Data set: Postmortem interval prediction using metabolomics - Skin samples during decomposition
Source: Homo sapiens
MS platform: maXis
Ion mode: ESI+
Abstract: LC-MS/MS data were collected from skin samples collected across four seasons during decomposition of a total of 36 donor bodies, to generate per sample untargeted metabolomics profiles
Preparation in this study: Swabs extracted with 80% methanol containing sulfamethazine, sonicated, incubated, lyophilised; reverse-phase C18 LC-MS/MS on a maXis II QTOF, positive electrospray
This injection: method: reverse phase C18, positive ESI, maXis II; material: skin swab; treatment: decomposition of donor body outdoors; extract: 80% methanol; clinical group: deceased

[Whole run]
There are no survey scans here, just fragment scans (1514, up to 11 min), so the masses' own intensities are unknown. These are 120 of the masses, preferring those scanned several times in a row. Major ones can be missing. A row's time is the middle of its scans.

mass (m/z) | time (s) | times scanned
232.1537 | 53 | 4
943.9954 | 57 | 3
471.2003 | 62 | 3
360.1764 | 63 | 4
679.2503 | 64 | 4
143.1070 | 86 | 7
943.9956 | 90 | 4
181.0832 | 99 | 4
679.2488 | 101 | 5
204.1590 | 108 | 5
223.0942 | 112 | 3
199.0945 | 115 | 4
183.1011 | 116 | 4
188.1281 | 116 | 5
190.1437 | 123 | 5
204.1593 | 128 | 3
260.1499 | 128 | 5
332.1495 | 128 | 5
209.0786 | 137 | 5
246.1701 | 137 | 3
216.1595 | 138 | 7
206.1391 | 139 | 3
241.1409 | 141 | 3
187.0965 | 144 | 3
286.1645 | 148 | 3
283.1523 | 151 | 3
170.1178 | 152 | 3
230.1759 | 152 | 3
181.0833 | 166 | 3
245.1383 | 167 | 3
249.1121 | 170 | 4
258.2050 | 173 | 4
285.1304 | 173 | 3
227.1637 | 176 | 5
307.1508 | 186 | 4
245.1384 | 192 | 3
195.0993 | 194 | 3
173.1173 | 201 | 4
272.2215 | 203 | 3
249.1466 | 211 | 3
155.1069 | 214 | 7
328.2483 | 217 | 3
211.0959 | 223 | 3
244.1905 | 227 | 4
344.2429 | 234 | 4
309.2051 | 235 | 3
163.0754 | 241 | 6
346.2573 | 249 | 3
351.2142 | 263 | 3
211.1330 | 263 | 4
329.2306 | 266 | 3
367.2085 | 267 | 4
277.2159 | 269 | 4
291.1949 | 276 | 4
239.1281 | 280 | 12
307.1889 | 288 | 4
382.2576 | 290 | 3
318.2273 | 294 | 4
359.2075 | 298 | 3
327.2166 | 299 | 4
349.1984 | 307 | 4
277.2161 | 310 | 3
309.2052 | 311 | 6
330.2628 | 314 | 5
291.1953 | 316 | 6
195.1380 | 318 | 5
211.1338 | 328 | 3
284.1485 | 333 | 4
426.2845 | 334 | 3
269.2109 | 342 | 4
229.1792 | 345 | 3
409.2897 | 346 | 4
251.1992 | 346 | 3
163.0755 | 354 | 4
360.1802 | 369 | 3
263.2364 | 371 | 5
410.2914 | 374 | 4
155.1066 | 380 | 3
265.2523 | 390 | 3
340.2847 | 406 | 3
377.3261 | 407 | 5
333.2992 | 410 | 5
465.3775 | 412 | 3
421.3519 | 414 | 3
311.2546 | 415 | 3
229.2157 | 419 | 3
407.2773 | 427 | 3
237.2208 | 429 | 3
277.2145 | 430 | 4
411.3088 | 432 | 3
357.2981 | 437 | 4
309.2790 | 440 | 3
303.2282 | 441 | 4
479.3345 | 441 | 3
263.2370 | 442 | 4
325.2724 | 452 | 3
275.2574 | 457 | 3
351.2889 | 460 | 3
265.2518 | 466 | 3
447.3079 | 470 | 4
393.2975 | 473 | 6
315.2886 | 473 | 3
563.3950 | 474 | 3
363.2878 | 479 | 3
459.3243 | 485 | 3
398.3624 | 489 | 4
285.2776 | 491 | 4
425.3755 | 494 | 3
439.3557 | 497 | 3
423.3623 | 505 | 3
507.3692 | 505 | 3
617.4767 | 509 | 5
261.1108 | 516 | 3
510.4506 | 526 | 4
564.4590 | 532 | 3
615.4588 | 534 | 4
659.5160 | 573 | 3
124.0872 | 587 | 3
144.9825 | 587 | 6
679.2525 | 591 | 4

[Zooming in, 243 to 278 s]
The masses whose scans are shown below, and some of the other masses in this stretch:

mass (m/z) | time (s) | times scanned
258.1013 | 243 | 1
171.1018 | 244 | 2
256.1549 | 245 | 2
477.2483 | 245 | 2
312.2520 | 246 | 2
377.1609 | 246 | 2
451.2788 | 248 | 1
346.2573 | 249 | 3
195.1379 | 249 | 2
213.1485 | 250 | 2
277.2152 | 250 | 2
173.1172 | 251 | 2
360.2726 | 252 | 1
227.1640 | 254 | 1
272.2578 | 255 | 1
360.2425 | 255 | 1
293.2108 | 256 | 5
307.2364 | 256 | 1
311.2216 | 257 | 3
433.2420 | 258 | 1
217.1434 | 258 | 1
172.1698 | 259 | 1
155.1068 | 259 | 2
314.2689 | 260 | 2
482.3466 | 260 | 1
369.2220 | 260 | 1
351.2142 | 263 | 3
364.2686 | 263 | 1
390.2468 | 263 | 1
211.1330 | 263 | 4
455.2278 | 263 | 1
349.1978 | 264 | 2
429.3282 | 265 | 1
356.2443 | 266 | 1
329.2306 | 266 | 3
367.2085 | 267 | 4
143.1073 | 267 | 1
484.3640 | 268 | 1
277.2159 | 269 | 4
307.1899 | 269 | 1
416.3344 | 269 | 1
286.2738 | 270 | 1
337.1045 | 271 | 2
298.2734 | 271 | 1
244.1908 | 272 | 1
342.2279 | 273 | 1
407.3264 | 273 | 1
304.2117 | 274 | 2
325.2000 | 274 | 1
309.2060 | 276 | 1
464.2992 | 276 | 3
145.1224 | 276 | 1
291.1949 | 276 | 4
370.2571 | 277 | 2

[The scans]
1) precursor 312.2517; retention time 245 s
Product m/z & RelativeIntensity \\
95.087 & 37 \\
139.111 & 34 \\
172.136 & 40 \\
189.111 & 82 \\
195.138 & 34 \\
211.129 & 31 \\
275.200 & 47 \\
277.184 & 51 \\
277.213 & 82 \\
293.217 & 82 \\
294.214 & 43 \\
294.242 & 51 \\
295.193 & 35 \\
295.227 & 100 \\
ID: Tentative composition C18H34NO3+. Much of the strong signal is not assigned to this ion.

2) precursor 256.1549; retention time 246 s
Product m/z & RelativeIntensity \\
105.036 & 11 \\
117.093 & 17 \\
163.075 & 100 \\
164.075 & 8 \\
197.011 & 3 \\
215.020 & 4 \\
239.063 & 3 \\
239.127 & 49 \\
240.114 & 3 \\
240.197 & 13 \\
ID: Likely formula C13H18O4 ([M+NH4]+, ion C13H22NO4+). Confidence 0.90. Class: Benzene and substituted derivatives. This scan alone may not settle the call.
Assigned peaks: 239.127 C13H19O4+ (loss of NH3); 163.075 C10H11O2+; 117.093 C6H13O2+ (loss of C7H9NO2)

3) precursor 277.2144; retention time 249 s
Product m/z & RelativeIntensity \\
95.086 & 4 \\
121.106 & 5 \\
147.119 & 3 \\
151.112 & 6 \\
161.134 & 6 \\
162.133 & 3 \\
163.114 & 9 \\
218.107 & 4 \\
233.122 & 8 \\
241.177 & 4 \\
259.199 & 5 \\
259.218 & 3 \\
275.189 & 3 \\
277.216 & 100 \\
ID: Tentative composition C18H29O2+. This scan alone may not settle the call.

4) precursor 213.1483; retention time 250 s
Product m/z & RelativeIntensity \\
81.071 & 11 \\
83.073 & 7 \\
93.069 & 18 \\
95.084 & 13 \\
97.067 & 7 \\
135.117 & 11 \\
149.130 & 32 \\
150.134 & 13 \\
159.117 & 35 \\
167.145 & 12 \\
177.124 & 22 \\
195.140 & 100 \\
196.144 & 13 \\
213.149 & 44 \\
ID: The ion is C12H21O3+. This scan alone may not settle the call. Confidence 0.98.
Assigned peaks: 213.149 precursor; 195.140 C12H19O2+ (loss of H2O); 159.117 C12H15+ (loss of 3 H2O); 135.117 C10H15+ (loss of C2H6O3); 93.069 C7H9+ (loss of C5H12O3); 81.071 C6H9+ (loss of C6H12O3)

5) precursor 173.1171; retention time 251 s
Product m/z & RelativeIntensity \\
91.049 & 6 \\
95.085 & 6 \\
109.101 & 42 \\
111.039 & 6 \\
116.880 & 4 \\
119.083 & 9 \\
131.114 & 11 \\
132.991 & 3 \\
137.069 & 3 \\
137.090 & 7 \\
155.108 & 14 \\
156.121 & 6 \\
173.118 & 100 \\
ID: Likely formula C9H16O3 ([M+H]+, ion C9H17O3+). Confidence 0.89.
Assigned peaks: 173.118 precursor; 155.108 C9H15O2+ (loss of H2O); 109.101 C8H13+ (loss of CH2O2 + H2O); 95.085 C7H11+ (loss of C2H6O3)
Candidates for C9H16O3 [M+H]+, with the chance of each: Hexacyclonate, O=C(O)CC1(CO)CCCCC1, p=0.29; 3-hydroxy-4-methyl-2-propan-2-ylpent-4-enoic acid, C=C(C)C(O)C(C(=O)O)C(C)C, p=0.05; not listed, p=0.66

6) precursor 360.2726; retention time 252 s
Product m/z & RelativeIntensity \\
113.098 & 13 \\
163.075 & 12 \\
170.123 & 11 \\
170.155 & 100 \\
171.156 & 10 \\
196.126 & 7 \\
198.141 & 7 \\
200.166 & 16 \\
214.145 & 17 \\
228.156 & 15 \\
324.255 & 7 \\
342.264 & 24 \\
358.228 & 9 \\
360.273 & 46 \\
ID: Tentative composition C19H38NO5+. Confidence 0.57.
Assigned peaks: 360.273 precursor; 342.264 C19H36NO4+ (loss of H2O); 324.255 C19H34NO3+ (loss of 2 H2O); 214.145 C11H20NO3+ (loss of C8H18O2); 200.166 C11H22NO2+ (loss of C8H16O3); 170.155 C10H20NO+ (loss of C9H18O4); 163.075 C10H11O2+

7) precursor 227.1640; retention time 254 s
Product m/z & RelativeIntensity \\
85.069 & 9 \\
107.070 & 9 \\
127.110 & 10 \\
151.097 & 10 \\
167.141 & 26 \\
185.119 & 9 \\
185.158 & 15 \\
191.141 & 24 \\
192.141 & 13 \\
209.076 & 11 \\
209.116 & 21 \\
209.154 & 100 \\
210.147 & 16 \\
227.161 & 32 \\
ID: Likely formula C13H22O3 ([M+H]+, ion C13H23O3+). Confidence 0.79.
Assigned peaks: 209.154 C13H21O2+ (loss of H2O); 191.141 C13H19O+ (loss of 2 H2O); 185.119 C10H17O3+ (loss of C3H6); 107.070 C4H11O3+ (loss of C9H12)

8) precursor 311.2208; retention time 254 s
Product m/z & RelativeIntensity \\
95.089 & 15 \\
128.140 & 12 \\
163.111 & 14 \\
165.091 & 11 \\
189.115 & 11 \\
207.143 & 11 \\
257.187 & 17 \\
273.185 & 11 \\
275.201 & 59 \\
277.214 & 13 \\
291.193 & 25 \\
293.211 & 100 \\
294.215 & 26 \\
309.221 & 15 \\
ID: Likely formula C18H30O4 ([M+H]+, ion C18H31O4+). Confidence 0.77.
Assigned peaks: 293.211 C18H29O3+ (loss of H2O); 275.201 C18H27O2+ (loss of 2 H2O); 165.091 C10H13O2+ (loss of C8H18O2); 163.111 C11H15O+ (loss of C7H16O3)

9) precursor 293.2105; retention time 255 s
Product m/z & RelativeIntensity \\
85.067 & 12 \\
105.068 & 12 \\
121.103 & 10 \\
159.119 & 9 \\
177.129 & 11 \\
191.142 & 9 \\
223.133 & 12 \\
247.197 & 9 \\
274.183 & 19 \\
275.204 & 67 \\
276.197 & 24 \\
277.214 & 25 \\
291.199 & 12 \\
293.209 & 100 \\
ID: Tentative composition C18H29O3+.

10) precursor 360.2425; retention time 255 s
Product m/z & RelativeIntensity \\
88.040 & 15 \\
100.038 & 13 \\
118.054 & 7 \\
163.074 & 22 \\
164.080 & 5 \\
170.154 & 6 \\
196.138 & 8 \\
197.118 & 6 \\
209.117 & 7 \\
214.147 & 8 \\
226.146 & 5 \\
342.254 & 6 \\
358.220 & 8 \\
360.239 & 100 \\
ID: By mass alone: 88.040 C3H6NO2+.

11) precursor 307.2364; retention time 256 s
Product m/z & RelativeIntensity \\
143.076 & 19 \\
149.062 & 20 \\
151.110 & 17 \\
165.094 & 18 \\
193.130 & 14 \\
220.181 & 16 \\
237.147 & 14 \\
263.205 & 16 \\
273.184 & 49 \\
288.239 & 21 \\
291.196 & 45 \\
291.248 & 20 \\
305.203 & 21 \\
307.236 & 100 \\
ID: Tentative composition C18H31N2O2+. Much of the strong signal is not assigned to this ion.

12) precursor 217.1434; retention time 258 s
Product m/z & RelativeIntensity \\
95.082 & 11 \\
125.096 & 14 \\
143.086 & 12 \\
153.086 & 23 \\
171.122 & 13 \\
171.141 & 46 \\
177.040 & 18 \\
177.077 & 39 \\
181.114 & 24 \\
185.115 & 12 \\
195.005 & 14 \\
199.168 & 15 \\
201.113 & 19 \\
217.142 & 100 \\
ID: The ion is C11H21O4+. This scan alone may not settle the call.

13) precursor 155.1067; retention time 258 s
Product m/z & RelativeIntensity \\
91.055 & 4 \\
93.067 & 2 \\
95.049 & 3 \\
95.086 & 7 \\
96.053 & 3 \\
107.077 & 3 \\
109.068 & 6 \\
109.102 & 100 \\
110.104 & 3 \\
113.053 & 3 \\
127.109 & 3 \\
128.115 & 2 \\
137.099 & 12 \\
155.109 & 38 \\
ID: Likely formula C9H14O2 ([M+H]+, ion C9H15O2+). This scan alone may not settle the call. Confidence 0.91.
Assigned peaks: 155.109 precursor; 109.102 C8H13+ (loss of CH2O2); 95.086 C7H11+ (loss of C2H4O2)
Candidates for C9H14O2 [M+H]+, with the chance of each: 4-methyl-2-propan-2-yl-2,3-dihydropyran-6-one, CC1=CC(=O)OC(C(C)C)C1, p=0.34; 2-nonen-4-olide, CCCCCC1C=CC(=O)O1, p=0.14; 2-butan-2-yl-2,3-dihydropyran-6-one, CCC(C)C1CC=CC(=O)O1, p=0.03; 2-butyl-3-methyl-2H-furan-5-one, CCCCC1OC(=O)C=C1C, p=0.03; 2-(3-methylcyclohexen-1-yl)acetic acid, CC1C=C(CC(=O)O)CCC1, p=0.03; not listed, p=0.43

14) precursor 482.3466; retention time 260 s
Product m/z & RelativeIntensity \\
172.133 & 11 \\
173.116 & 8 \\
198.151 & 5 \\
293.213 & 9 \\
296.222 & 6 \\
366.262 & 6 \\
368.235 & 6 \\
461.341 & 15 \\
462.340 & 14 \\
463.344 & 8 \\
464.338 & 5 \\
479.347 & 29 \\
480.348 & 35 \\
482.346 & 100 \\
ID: Losses from the precursor: H2O to 464.338, HF to 462.340.

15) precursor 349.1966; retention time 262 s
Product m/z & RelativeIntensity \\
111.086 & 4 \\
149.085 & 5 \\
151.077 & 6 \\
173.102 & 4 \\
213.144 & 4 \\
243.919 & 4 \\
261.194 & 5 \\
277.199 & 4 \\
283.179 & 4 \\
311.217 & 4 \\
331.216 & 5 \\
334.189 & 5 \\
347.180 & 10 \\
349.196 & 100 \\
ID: Tentative composition C18H30NaO5+. Another ion of the same compound would help confirm this.

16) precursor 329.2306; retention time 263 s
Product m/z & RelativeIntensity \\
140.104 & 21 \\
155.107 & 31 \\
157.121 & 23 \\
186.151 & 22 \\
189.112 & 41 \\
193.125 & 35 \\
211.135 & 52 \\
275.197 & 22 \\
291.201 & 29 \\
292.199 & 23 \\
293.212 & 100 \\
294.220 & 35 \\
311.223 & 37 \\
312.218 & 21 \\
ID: Tentative composition C18H33O5+.

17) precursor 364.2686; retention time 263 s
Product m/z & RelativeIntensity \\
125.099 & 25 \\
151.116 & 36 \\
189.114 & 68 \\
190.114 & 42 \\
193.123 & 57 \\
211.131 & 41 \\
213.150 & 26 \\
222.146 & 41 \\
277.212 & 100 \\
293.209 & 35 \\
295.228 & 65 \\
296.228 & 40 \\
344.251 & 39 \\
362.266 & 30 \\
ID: Tentative composition C18H38NO6+. Much of the strong signal is not assigned to this ion.

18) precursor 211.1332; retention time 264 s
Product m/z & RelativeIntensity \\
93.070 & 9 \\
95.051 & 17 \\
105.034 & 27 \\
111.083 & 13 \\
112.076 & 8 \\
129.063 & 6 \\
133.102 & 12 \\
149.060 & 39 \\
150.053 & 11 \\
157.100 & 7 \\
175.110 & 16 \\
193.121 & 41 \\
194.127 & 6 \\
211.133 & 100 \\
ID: Tentative composition C12H19O3+. Confidence 0.81.
Assigned peaks: 211.133 precursor; 193.121 C12H17O2+ (loss of H2O); 157.100 C12H13+ (loss of 3 H2O); 149.060 C9H9O2+; 133.102 C10H13+ (loss of C2H6O3); 105.034 C7H5O+; 95.051 C6H7O+ (loss of C6H12O2); 93.070 C7H9+ (loss of C5H10O3)

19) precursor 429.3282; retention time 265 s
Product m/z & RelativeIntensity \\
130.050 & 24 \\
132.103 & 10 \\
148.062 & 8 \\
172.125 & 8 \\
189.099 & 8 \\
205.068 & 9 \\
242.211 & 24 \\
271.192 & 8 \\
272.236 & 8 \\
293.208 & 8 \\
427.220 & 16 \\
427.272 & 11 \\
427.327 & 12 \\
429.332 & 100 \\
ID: Tentative composition C23H45N2O5+. This scan alone may not settle the call. Confidence 0.67.
Assigned peaks: 429.332 precursor; 293.208 C13H29N2O5+ (loss of C10H16); 271.192 C15H27O4+ (loss of C8H18N2O); 242.211 C14H28NO2+ (loss of C9H17NO3); 132.103 C6H14NO2+; 130.050 C5H8NO3+

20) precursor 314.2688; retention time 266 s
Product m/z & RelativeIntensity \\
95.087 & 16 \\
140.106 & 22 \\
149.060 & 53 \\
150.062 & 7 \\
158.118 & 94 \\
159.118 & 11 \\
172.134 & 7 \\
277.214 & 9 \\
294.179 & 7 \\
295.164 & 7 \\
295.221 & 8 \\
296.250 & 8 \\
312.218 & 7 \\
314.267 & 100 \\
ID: The ion is C18H36NO3+. Confidence 0.99.
Assigned peaks: 314.267 precursor; 172.134 C9H18NO2+ (loss of C9H18O); 159.118 C12H15+; 158.118 C8H16NO2+ (loss of C10H20O); 140.106 C8H14NO+ (loss of C10H22O2); 95.087 C7H11+

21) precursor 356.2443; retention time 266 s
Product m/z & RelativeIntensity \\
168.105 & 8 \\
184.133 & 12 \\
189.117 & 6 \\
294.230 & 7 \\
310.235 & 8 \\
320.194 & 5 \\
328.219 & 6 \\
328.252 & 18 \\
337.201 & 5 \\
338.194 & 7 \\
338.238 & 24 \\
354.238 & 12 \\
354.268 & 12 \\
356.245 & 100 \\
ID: Losses from the precursor: CO to 328.252.

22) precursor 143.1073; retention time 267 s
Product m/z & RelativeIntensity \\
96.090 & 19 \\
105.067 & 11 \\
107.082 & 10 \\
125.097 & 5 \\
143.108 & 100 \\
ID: The ion is C8H15O2+. This scan alone may not settle the call.

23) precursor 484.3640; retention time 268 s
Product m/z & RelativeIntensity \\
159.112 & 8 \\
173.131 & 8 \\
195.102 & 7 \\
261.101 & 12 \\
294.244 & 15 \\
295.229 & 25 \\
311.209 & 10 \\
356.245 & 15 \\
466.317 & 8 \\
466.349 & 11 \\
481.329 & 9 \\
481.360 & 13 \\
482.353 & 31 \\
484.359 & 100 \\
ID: Candidate ion formulas, none certain: C27H50NO6+, score 0.22.

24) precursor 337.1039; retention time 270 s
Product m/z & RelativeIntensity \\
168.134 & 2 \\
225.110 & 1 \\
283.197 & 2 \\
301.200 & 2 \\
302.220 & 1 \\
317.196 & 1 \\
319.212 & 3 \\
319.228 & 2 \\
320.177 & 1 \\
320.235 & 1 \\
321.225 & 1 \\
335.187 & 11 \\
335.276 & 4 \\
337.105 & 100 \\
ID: Tentative composition C18H18NaO5+. Another ion of the same compound would help confirm this.

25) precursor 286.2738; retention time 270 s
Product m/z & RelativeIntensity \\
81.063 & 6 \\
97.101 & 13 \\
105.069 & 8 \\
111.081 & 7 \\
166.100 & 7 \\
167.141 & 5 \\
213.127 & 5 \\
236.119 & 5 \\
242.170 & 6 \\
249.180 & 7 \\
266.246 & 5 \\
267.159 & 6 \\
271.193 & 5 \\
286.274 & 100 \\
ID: Tentative composition C17H36NO2+.

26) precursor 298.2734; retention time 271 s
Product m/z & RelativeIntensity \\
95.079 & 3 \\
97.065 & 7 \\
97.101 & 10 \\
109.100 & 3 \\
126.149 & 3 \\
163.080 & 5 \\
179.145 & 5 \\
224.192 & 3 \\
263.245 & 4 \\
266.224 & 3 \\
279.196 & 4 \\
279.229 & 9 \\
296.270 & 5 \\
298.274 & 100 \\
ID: Tentative composition C18H36NO2+.

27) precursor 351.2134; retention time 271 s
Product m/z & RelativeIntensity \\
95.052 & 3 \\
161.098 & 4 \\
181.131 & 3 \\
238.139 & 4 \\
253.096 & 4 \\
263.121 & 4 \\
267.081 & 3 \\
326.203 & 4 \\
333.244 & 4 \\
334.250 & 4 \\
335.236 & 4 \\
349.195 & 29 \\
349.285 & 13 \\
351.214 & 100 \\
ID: Tentative composition C20H31O5+. This scan alone may not settle the call.

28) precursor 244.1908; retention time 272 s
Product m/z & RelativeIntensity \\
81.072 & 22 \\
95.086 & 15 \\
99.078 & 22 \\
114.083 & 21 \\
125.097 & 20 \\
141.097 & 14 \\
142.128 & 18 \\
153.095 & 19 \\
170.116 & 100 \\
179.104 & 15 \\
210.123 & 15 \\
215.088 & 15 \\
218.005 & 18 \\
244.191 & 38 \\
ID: Tentative composition C13H26NO3+. Much of the strong signal is not assigned to this ion.

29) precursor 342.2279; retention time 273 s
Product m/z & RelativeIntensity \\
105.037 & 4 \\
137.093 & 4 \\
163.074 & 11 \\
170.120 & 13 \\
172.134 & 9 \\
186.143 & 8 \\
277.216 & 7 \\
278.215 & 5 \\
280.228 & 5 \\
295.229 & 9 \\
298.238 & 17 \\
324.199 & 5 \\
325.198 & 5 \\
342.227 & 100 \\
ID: Tentative composition C18H32NO5+. This scan alone may not settle the call.

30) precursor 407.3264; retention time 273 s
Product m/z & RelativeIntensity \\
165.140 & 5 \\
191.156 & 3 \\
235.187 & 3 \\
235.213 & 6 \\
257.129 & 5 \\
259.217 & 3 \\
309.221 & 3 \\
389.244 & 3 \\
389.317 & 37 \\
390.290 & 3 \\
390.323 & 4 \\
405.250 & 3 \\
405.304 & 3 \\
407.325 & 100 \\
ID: Losses from the precursor: H2O to 389.317. Candidate ion formulas, none certain: C24H43N2O3+, score 0.75. If right, neutral C24H42N2O3, [M+H]+. Under C24H43N2O3+: peaks explained: 389.317 C24H41N2O2+, 259.217 C17H27N2+, 191.156 C12H19N2+, 165.140 C10H17N2+.

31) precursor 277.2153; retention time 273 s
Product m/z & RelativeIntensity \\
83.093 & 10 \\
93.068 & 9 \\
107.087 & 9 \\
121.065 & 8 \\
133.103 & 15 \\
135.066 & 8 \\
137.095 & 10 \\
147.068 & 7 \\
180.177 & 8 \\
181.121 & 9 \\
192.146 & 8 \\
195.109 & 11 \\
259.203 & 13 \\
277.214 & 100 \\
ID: Tentative composition C18H29O2+.

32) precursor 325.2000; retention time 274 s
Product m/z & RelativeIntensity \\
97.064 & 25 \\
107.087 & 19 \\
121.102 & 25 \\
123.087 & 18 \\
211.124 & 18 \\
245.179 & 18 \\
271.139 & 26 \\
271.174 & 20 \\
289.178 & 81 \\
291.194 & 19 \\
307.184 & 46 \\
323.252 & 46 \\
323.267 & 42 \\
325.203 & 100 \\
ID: Tentative composition C18H29O5+.

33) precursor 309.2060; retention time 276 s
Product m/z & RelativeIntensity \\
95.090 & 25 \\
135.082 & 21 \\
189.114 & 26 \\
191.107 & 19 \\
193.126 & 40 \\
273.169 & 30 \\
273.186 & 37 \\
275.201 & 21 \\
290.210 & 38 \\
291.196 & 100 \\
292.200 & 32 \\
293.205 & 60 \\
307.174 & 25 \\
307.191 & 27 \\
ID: Losses from the precursor: H2O to 291.196, 2 H2O to 273.186.

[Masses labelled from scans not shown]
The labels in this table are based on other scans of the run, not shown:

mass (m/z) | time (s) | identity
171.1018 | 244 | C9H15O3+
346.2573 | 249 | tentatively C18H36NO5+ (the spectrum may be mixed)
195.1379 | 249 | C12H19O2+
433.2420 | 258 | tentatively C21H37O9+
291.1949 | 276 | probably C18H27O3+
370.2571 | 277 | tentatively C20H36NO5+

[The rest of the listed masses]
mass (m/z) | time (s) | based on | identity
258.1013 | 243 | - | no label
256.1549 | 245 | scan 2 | probably C13H18O4 [M+NH4]+
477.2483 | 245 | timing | probably [2M+H]+ of the molecule that gives 256.1549 (C13H18O4)
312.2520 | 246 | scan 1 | tentatively C18H34NO3+ (the spectrum may be mixed)
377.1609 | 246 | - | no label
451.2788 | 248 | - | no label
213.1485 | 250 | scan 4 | probably C12H21O3+
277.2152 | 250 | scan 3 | tentatively C18H29O2+
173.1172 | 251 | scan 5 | probably C9H16O3 [M+H]+
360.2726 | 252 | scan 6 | tentatively C19H38NO5+
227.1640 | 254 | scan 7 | probably C13H22O3 [M+H]+
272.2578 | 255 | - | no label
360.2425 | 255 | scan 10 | no label
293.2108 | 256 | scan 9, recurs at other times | tentatively C18H29O3+ (perhaps background, or a peak's tail)
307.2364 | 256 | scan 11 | tentatively C18H31N2O2+ (the spectrum may be mixed)
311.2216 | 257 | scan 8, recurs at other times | probably C18H30O4 [M+H]+ (perhaps background, or a peak's tail)
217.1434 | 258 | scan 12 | probably C11H21O4+
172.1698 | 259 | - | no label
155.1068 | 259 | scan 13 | probably C9H14O2 [M+H]+
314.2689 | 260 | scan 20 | C18H36NO3+
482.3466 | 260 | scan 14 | no label
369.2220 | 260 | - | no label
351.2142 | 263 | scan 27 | tentatively C20H31O5+
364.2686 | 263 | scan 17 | tentatively C18H38NO6+ (the spectrum may be mixed)
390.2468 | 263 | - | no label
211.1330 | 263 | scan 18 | tentatively C12H19O3+
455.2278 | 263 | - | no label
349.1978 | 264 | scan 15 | tentatively C18H30NaO5+
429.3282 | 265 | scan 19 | tentatively C23H45N2O5+
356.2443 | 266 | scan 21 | no label
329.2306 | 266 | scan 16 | tentatively C18H33O5+
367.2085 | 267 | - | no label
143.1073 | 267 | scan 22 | probably C8H15O2+
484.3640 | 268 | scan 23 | no label
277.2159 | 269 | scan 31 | tentatively C18H29O2+
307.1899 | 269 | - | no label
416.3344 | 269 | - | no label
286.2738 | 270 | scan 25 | tentatively C17H36NO2+
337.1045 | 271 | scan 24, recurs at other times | tentatively C18H18NaO5+ (perhaps background, or a peak's tail)
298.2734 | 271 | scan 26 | tentatively C18H36NO2+
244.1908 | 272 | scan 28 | tentatively C13H26NO3+ (the spectrum may be mixed)
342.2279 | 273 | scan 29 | tentatively C18H32NO5+
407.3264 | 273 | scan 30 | no label
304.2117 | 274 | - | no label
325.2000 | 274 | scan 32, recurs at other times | tentatively C18H29O5+ (perhaps background, or a peak's tail)
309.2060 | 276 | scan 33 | no label
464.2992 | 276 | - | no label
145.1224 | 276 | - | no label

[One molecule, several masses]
- At 245 s, 2 masses probably come from one molecule, C13H18O4: 256.1549 [M+NH4]+ and 477.2483 [2M+H]+.